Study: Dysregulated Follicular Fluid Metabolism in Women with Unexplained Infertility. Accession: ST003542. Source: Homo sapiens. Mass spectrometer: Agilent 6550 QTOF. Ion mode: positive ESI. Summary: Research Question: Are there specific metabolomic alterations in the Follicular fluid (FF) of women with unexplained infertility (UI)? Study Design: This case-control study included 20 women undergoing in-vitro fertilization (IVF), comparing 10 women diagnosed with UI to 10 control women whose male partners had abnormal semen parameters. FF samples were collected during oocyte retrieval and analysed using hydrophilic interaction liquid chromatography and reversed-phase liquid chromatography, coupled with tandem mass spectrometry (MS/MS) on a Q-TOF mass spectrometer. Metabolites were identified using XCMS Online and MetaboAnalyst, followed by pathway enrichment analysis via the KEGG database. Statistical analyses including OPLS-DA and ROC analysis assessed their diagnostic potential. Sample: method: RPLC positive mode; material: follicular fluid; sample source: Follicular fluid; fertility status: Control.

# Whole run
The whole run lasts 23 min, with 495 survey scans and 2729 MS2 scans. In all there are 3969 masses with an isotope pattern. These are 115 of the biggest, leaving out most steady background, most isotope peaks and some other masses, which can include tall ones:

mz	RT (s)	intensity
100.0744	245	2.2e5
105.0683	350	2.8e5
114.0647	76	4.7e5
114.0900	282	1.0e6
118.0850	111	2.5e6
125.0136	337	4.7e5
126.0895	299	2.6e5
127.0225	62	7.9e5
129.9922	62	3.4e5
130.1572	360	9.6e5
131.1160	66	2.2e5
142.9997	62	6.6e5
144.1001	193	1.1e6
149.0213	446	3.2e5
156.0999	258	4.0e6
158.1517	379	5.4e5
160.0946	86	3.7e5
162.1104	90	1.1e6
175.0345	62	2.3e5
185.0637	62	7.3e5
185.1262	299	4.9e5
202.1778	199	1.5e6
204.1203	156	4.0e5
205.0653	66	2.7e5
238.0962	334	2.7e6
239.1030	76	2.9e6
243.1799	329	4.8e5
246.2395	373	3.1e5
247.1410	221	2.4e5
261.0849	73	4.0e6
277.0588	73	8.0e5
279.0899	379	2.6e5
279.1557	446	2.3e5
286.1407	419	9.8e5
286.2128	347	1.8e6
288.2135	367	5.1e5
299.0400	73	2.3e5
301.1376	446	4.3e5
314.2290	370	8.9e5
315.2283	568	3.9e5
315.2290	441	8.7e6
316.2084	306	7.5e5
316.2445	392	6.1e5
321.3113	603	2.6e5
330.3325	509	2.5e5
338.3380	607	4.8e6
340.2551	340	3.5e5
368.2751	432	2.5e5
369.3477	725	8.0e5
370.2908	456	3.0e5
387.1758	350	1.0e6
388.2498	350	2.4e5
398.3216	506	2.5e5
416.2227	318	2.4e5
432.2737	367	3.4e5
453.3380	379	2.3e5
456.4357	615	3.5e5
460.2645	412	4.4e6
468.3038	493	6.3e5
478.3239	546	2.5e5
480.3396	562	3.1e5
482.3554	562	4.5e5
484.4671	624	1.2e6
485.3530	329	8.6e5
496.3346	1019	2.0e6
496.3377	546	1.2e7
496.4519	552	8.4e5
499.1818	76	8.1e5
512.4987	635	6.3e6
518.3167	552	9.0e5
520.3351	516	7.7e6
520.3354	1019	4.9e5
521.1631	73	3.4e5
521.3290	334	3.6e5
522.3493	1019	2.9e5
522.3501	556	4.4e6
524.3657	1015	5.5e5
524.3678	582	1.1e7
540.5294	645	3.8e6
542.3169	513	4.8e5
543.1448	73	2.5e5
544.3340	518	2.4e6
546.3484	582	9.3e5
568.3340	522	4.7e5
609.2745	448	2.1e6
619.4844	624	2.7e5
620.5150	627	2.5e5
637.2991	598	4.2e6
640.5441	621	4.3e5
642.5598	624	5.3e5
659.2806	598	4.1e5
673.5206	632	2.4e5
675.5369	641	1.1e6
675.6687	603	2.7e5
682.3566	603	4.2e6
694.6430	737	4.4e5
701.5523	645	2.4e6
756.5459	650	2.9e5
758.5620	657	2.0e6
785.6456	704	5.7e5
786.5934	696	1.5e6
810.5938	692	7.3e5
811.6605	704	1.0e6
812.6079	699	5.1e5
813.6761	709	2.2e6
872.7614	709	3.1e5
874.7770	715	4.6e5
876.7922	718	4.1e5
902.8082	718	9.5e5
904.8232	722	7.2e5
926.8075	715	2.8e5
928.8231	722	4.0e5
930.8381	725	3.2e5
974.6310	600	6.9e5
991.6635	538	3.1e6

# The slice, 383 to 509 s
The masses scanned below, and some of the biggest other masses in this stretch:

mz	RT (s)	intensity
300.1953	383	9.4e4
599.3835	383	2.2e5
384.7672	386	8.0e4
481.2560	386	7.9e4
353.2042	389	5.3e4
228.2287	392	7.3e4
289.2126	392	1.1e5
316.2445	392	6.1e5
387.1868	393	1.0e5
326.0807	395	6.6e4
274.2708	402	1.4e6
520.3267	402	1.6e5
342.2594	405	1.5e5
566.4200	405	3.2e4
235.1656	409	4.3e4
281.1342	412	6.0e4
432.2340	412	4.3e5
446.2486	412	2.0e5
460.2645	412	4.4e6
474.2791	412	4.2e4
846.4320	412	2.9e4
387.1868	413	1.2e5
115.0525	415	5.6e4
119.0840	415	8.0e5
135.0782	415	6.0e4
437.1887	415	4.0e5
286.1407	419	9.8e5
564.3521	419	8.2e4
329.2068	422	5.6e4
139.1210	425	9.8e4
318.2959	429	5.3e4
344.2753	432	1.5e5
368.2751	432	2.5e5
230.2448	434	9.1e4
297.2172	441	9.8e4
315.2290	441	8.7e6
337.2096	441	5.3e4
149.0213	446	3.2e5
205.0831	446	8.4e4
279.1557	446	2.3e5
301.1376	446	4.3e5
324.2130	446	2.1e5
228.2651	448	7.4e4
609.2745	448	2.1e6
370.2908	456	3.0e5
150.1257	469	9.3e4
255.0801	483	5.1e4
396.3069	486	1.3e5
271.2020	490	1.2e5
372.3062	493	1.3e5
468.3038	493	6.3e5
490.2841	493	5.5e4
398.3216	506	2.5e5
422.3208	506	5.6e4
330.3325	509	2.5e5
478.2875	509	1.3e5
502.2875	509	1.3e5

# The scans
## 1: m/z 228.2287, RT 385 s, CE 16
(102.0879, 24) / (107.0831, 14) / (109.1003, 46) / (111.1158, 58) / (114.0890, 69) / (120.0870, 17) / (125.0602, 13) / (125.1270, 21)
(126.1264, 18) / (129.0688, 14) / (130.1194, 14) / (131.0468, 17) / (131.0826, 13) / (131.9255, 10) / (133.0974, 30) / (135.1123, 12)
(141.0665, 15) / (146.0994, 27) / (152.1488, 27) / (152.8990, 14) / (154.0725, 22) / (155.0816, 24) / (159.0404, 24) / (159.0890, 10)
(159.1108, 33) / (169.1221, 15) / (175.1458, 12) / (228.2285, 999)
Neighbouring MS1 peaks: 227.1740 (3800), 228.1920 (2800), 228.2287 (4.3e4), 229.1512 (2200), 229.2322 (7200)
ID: No annotation.

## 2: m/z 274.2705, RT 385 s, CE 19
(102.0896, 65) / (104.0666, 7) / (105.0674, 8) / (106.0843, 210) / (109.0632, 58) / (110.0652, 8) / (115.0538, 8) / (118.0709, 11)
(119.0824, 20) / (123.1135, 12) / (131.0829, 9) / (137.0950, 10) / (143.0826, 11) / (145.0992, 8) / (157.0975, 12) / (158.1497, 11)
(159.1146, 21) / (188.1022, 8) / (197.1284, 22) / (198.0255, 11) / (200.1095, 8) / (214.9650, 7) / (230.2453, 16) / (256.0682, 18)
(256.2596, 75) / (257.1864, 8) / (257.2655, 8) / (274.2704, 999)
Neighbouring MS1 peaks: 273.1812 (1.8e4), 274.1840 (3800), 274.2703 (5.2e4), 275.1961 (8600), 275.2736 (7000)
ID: Ion formula C16H36NO2+; adduct and structure open. This scan alone may not settle the call.

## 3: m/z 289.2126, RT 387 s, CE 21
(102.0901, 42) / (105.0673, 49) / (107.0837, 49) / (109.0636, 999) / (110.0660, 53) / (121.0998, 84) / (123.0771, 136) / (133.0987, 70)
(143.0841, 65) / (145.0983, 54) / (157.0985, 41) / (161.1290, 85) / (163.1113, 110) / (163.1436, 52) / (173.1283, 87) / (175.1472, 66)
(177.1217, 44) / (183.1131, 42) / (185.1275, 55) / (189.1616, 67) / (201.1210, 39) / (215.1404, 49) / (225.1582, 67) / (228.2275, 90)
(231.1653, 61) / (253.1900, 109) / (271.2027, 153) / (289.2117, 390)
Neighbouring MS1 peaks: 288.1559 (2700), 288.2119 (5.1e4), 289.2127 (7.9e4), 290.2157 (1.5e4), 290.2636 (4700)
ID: Tentative composition C19H29O2+.
Chance of each structure for C19H28O2 [M+H]+: Benorterone, CC12CCC(=O)C=C1CC1C2CCC2(C)C1CCC2(C)O (7%) | 18-Methyl-19-nortestosterone, CCC12CCC3C4CCC(=O)C=C4CCC3C1CCC2O (6%) | CC1=C2CCC3C(CCC4(C)C(O)CCC34)C2CCC1=O (5%) | Trestolone, CC1CC2=CC(=O)CCC2C2CCC3(C)C(O)CCC3C12 (4%) | none of these (78%)
Annotated peaks: 107.0837 C8H11+ | 109.0636 C7H9O+ | 121.0998 C9H13+ | 143.0841 C11H11+ | 163.1113 C11H15O+ | 175.1472 C13H19+ | 189.1616 C14H21+ | 215.1404 C15H19O+ | 271.2027 C19H27O+ | 289.2117 C19H29O2+ precursor

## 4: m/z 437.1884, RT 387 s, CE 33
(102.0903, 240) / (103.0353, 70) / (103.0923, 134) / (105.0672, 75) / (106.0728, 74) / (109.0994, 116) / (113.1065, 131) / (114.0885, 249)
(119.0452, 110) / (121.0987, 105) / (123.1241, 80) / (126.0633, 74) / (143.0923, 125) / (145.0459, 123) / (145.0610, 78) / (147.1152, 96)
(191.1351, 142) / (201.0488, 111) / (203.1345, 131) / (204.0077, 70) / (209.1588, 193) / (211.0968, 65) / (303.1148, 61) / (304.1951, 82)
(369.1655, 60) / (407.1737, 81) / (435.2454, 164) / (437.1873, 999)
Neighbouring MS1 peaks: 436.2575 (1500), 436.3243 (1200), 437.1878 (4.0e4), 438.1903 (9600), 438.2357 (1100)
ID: Fragments with one fitting formula: 147.1152 C11H15+, 113.1065 C6H13N2+, 109.0994 C8H13+.

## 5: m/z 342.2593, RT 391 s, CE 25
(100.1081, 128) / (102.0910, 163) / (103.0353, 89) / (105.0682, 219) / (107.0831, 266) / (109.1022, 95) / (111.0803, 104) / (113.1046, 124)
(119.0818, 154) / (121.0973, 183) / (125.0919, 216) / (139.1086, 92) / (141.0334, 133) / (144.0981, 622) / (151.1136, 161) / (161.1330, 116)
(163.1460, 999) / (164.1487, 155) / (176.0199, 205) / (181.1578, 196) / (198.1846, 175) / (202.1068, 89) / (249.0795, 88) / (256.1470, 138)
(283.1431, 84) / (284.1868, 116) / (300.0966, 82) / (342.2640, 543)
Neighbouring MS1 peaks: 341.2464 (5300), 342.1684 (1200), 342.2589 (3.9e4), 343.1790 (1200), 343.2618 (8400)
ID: Fragments with one fitting formula: 111.0803 C7H11O+, 105.0682 C8H9+, 102.0910 C5H12NO+.

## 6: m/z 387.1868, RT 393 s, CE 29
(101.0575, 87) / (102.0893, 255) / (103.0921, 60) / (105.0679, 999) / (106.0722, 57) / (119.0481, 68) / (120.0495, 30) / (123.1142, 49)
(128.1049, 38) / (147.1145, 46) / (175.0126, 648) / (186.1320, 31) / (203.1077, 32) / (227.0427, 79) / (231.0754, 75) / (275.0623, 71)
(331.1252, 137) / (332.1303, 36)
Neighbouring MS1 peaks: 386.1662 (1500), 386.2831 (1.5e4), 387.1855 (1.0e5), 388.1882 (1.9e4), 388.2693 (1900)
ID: Tentative composition C21H27N2O5+. This scan alone may not settle the call.

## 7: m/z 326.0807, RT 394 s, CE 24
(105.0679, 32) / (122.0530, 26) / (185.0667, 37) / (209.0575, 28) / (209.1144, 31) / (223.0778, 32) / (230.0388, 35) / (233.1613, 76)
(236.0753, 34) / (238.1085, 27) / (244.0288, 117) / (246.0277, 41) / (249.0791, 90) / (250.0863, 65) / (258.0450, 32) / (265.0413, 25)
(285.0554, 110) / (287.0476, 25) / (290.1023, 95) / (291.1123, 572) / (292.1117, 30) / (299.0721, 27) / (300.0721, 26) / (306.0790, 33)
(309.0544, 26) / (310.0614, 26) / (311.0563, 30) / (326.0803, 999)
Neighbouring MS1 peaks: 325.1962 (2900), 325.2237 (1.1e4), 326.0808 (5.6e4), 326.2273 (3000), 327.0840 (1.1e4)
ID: Unassigned.

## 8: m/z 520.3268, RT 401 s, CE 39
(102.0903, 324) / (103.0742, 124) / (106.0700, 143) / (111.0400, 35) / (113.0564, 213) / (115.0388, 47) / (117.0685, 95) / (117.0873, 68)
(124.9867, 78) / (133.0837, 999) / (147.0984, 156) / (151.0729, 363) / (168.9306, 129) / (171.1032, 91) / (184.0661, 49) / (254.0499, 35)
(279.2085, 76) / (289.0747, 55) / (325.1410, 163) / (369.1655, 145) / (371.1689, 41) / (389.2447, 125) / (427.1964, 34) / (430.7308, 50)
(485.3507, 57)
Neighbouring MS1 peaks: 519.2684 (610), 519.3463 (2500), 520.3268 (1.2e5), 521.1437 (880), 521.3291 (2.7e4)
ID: Tentative composition C22H50NO12+. This ion alone may not settle the call. Some main peaks are unassigned, so the spectrum may be mixed.

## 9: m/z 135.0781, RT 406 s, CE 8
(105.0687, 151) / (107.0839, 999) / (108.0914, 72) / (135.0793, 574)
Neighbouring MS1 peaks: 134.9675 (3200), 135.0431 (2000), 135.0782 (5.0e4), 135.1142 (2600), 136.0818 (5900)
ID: Likely formula C9H10O ([M+H]+, ion C9H11O+).
Chance of each structure for C9H10O [M+H]+: Cinnamic alcohol, OCC=Cc1ccccc1 (27%) | 2,4-Dimethylbenzaldehyde, Cc1ccc(C=O)c(C)c1 (11%) | 2-but-1-en-3-yn-2-ylpent-2-enal, C#CC(=C)C(C=O)=CCC (3%) | none of these (59%)
Annotated peaks: 105.0687 C8H9+ | 107.0839 C8H11+ | 135.0793 C9H11O+ precursor

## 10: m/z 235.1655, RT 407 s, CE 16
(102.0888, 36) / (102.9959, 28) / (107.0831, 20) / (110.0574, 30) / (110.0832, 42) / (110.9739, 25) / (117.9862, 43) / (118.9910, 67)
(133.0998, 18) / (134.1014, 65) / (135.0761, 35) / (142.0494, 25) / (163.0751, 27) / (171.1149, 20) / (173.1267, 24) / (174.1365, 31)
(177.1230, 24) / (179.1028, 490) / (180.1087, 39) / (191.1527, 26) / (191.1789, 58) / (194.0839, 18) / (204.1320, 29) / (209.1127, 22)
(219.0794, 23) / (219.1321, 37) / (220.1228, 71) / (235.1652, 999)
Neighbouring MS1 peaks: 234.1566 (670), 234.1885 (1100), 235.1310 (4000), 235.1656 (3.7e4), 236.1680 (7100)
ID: Precursor loses C4H8 to 179.1028.

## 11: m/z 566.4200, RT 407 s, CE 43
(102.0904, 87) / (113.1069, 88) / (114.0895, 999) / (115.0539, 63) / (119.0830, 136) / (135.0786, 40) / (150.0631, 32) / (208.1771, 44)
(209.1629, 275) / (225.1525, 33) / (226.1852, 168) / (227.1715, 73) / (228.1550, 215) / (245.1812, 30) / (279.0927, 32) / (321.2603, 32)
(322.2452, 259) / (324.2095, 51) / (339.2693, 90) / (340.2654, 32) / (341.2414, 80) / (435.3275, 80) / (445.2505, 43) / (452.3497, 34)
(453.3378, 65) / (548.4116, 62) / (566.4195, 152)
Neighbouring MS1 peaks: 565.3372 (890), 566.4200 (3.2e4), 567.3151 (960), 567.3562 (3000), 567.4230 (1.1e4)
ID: Fragments with one fitting formula: 115.0539 C9H7+, 113.1069 C6H13N2+.

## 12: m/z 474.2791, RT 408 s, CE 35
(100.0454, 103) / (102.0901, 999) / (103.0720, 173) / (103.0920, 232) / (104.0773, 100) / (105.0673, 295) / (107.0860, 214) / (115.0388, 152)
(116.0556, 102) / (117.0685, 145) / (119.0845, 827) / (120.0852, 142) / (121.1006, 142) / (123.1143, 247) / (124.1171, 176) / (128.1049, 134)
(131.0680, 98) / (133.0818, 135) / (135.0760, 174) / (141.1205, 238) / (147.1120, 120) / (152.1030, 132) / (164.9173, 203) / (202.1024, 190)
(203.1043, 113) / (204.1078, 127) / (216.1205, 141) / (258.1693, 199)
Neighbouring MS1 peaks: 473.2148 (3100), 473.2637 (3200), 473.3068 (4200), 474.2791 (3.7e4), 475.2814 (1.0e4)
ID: Fragments with one fitting formula: 121.1006 C9H13+, 119.0845 C9H11+, 117.0685 C9H9+, 115.0388 C5H7O3+.

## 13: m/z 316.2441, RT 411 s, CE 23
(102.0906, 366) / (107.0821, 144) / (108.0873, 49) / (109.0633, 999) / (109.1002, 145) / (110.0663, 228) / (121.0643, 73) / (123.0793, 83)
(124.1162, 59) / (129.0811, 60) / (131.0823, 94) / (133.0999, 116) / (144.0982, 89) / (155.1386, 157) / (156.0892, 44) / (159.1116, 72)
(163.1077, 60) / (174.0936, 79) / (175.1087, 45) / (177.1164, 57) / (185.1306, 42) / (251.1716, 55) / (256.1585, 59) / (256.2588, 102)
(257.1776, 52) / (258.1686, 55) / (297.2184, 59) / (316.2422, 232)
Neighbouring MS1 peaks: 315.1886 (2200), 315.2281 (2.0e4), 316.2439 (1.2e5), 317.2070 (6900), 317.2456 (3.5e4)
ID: Fragments with one fitting formula: 109.1002 C8H13+. Tentative formulas, best first: C17H34NO4+, score 0.09.

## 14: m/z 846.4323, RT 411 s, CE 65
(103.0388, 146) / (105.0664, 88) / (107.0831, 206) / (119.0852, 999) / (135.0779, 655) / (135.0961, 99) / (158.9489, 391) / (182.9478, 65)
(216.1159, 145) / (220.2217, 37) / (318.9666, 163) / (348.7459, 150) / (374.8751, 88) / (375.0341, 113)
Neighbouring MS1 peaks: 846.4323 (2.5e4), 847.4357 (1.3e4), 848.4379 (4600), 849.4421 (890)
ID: Fragments with one fitting formula: 119.0852 C9H11+, 103.0388 C4H7O3+.

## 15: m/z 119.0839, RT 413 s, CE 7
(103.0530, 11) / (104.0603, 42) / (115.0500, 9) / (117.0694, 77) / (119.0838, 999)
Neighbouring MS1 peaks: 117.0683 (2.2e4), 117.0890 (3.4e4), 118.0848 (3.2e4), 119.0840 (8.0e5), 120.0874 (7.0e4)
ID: Ion formula C9H11+; adduct and structure open. This scan alone may not settle the call.

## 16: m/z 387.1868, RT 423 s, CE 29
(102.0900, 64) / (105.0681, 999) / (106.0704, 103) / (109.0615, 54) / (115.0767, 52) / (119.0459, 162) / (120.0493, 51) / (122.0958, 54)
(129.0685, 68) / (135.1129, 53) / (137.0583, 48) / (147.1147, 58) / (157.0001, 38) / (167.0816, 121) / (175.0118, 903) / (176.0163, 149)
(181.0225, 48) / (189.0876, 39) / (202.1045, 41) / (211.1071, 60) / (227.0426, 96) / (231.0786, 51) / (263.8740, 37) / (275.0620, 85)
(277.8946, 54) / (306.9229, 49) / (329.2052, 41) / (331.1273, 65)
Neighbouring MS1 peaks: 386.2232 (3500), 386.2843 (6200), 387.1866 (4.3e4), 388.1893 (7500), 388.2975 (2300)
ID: Fragments with one fitting formula: 147.1147 C11H15+, 129.0685 C10H9+, 122.0958 C8H12N+, 105.0681 C8H9+.

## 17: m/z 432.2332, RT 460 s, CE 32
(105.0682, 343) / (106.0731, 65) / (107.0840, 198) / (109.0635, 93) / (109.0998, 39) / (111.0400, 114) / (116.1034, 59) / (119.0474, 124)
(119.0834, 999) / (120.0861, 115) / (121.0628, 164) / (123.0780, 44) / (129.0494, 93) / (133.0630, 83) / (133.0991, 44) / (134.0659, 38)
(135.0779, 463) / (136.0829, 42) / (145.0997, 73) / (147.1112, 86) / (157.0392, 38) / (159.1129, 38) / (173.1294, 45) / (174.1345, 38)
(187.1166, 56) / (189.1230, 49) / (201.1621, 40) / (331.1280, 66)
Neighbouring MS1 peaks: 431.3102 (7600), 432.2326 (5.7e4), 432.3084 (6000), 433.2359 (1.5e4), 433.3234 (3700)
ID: Tentative composition C24H34NO6+. This scan alone may not settle the call. Some main peaks are unassigned, so the spectrum may be mixed.

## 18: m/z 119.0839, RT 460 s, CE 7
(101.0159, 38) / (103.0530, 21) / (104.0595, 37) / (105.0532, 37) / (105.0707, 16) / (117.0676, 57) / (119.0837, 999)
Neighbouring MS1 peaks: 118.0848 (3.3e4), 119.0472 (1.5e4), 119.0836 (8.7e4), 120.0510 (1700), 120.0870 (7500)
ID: Ion formula C9H11+; adduct and structure open. This scan alone may not settle the call.

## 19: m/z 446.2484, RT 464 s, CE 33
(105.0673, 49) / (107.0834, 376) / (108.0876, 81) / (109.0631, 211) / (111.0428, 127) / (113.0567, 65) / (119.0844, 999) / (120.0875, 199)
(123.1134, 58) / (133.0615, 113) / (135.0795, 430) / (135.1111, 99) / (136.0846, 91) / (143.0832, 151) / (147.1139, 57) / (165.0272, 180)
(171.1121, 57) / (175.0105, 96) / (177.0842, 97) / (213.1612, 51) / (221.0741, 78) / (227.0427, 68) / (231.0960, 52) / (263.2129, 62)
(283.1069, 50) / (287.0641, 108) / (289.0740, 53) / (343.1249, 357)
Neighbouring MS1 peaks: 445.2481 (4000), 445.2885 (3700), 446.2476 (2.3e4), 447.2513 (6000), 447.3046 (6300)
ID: Fragments with one fitting formula: 135.1111 C5H15N2O2+, 135.0795 C9H11O+, 119.0844 C9H11+.

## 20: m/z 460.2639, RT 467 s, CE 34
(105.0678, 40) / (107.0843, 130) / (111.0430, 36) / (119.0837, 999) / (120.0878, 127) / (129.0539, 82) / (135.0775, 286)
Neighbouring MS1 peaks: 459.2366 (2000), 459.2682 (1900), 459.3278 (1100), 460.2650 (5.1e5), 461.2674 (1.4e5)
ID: Tentative composition C26H38NO6+. This scan alone may not settle the call.
Annotated peaks: 107.0843 C8H11+ | 119.0837 C9H11+ | 129.0539 C6H9O3+

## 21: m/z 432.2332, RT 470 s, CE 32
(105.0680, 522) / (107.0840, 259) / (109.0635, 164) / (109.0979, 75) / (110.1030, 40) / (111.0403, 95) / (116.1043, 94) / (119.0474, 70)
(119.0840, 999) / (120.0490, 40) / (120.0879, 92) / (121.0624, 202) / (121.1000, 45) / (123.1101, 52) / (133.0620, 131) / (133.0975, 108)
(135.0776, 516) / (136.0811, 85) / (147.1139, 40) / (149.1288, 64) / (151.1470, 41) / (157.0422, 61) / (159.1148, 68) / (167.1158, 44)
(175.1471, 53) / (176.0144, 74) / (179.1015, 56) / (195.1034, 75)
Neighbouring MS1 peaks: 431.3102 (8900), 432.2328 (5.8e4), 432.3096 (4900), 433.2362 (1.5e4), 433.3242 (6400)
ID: Tentative composition C24H34NO6+. This scan alone may not settle the call.
Annotated peaks: 105.0680 C8H9+ | 107.0840 C8H11+ | 109.0635 C7H9O+ | 119.0474 C8H7O+ | 119.0840 C9H11+ | 121.1000 C9H13+ | 151.1470 C11H19+ | 159.1148 C12H15+ | 175.1471 C13H19+

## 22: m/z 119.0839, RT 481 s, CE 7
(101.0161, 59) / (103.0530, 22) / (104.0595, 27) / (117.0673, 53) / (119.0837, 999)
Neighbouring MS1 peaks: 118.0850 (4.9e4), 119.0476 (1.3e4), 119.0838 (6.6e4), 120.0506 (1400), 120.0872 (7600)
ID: This mass peaks at the same time as that of scan 20, whose fragments include this mass, so it may be a piece broken off in the ion source. Going by this scan only: Ion formula C9H11+; adduct and structure open. This scan alone may not settle the call.

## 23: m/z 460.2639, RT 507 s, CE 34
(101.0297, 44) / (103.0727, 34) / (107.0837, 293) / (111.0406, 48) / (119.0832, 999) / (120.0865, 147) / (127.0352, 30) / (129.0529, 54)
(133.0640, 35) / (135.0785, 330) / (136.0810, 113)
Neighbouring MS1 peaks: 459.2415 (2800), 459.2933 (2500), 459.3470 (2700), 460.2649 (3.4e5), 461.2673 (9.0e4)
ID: Tentative composition C26H38NO6+. This scan alone may not settle the call. Some main peaks are unassigned, so the spectrum may be mixed.

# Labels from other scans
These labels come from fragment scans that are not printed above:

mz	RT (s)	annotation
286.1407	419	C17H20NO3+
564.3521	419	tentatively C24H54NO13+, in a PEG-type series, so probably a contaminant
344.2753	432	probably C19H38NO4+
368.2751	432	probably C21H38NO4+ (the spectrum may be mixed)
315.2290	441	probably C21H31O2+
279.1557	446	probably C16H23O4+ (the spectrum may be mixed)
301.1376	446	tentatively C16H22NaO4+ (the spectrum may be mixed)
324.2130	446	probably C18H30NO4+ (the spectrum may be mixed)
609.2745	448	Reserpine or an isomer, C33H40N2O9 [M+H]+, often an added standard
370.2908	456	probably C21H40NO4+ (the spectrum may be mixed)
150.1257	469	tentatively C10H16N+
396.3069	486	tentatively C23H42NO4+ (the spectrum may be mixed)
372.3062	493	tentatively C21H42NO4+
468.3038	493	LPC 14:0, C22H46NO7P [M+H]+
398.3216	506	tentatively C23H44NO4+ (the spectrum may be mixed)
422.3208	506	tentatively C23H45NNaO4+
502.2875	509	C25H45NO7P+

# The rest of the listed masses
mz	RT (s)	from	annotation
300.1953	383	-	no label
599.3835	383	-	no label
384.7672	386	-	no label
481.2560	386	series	probably a PEG-type polymer or detergent, in a series with steps of C2H4O
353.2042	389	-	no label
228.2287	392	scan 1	no label
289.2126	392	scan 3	tentatively C19H29O2+
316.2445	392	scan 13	no label
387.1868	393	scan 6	tentatively C21H27N2O5+
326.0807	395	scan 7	no label
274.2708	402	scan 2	probably C16H36NO2+
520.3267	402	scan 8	tentatively C22H50NO12+ (the spectrum may be mixed), in a PEG-type series, so probably a contaminant
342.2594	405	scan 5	no label
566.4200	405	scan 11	no label
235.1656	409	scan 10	no label
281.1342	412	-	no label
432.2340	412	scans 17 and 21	tentatively C24H34NO6+ (the spectrum may be mixed), which with 437.1887 and 846.4320 fits [M+NH4]+ of C24H30O6
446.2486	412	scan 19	no label
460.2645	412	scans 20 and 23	tentatively C26H38NO6+
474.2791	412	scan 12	no label
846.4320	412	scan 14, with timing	probably [2M+NH4]+ of the molecule that gives 432.2340 (tentatively C24H30O6)
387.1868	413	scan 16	no label
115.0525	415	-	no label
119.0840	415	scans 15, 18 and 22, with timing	C9H11+, probably an in-source fragment of the molecule that gives 460.2645 (tentatively C26H38NO6+)
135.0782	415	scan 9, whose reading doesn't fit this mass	no label
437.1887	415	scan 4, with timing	probably [M+Na]+ of the molecule that gives 432.2340 (tentatively C24H30O6)
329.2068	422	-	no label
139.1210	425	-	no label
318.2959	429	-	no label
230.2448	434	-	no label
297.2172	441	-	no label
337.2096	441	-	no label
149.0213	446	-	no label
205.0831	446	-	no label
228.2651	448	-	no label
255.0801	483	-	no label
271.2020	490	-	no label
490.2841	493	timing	probably [M+Na]+ of the molecule that gives 468.3038 (LPC 14:0)
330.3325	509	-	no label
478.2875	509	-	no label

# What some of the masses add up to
- At 412 s, 3 masses probably come from one molecule, C24H30O6: 432.2340 [M+NH4]+, 437.1887 [M+Na]+ and 846.4320 [2M+NH4]+.
- At 493 s, 2 masses probably come from one molecule, LPC 14:0 (C22H46NO7P): 468.3038 [M+H]+ and 490.2841 [M+Na]+.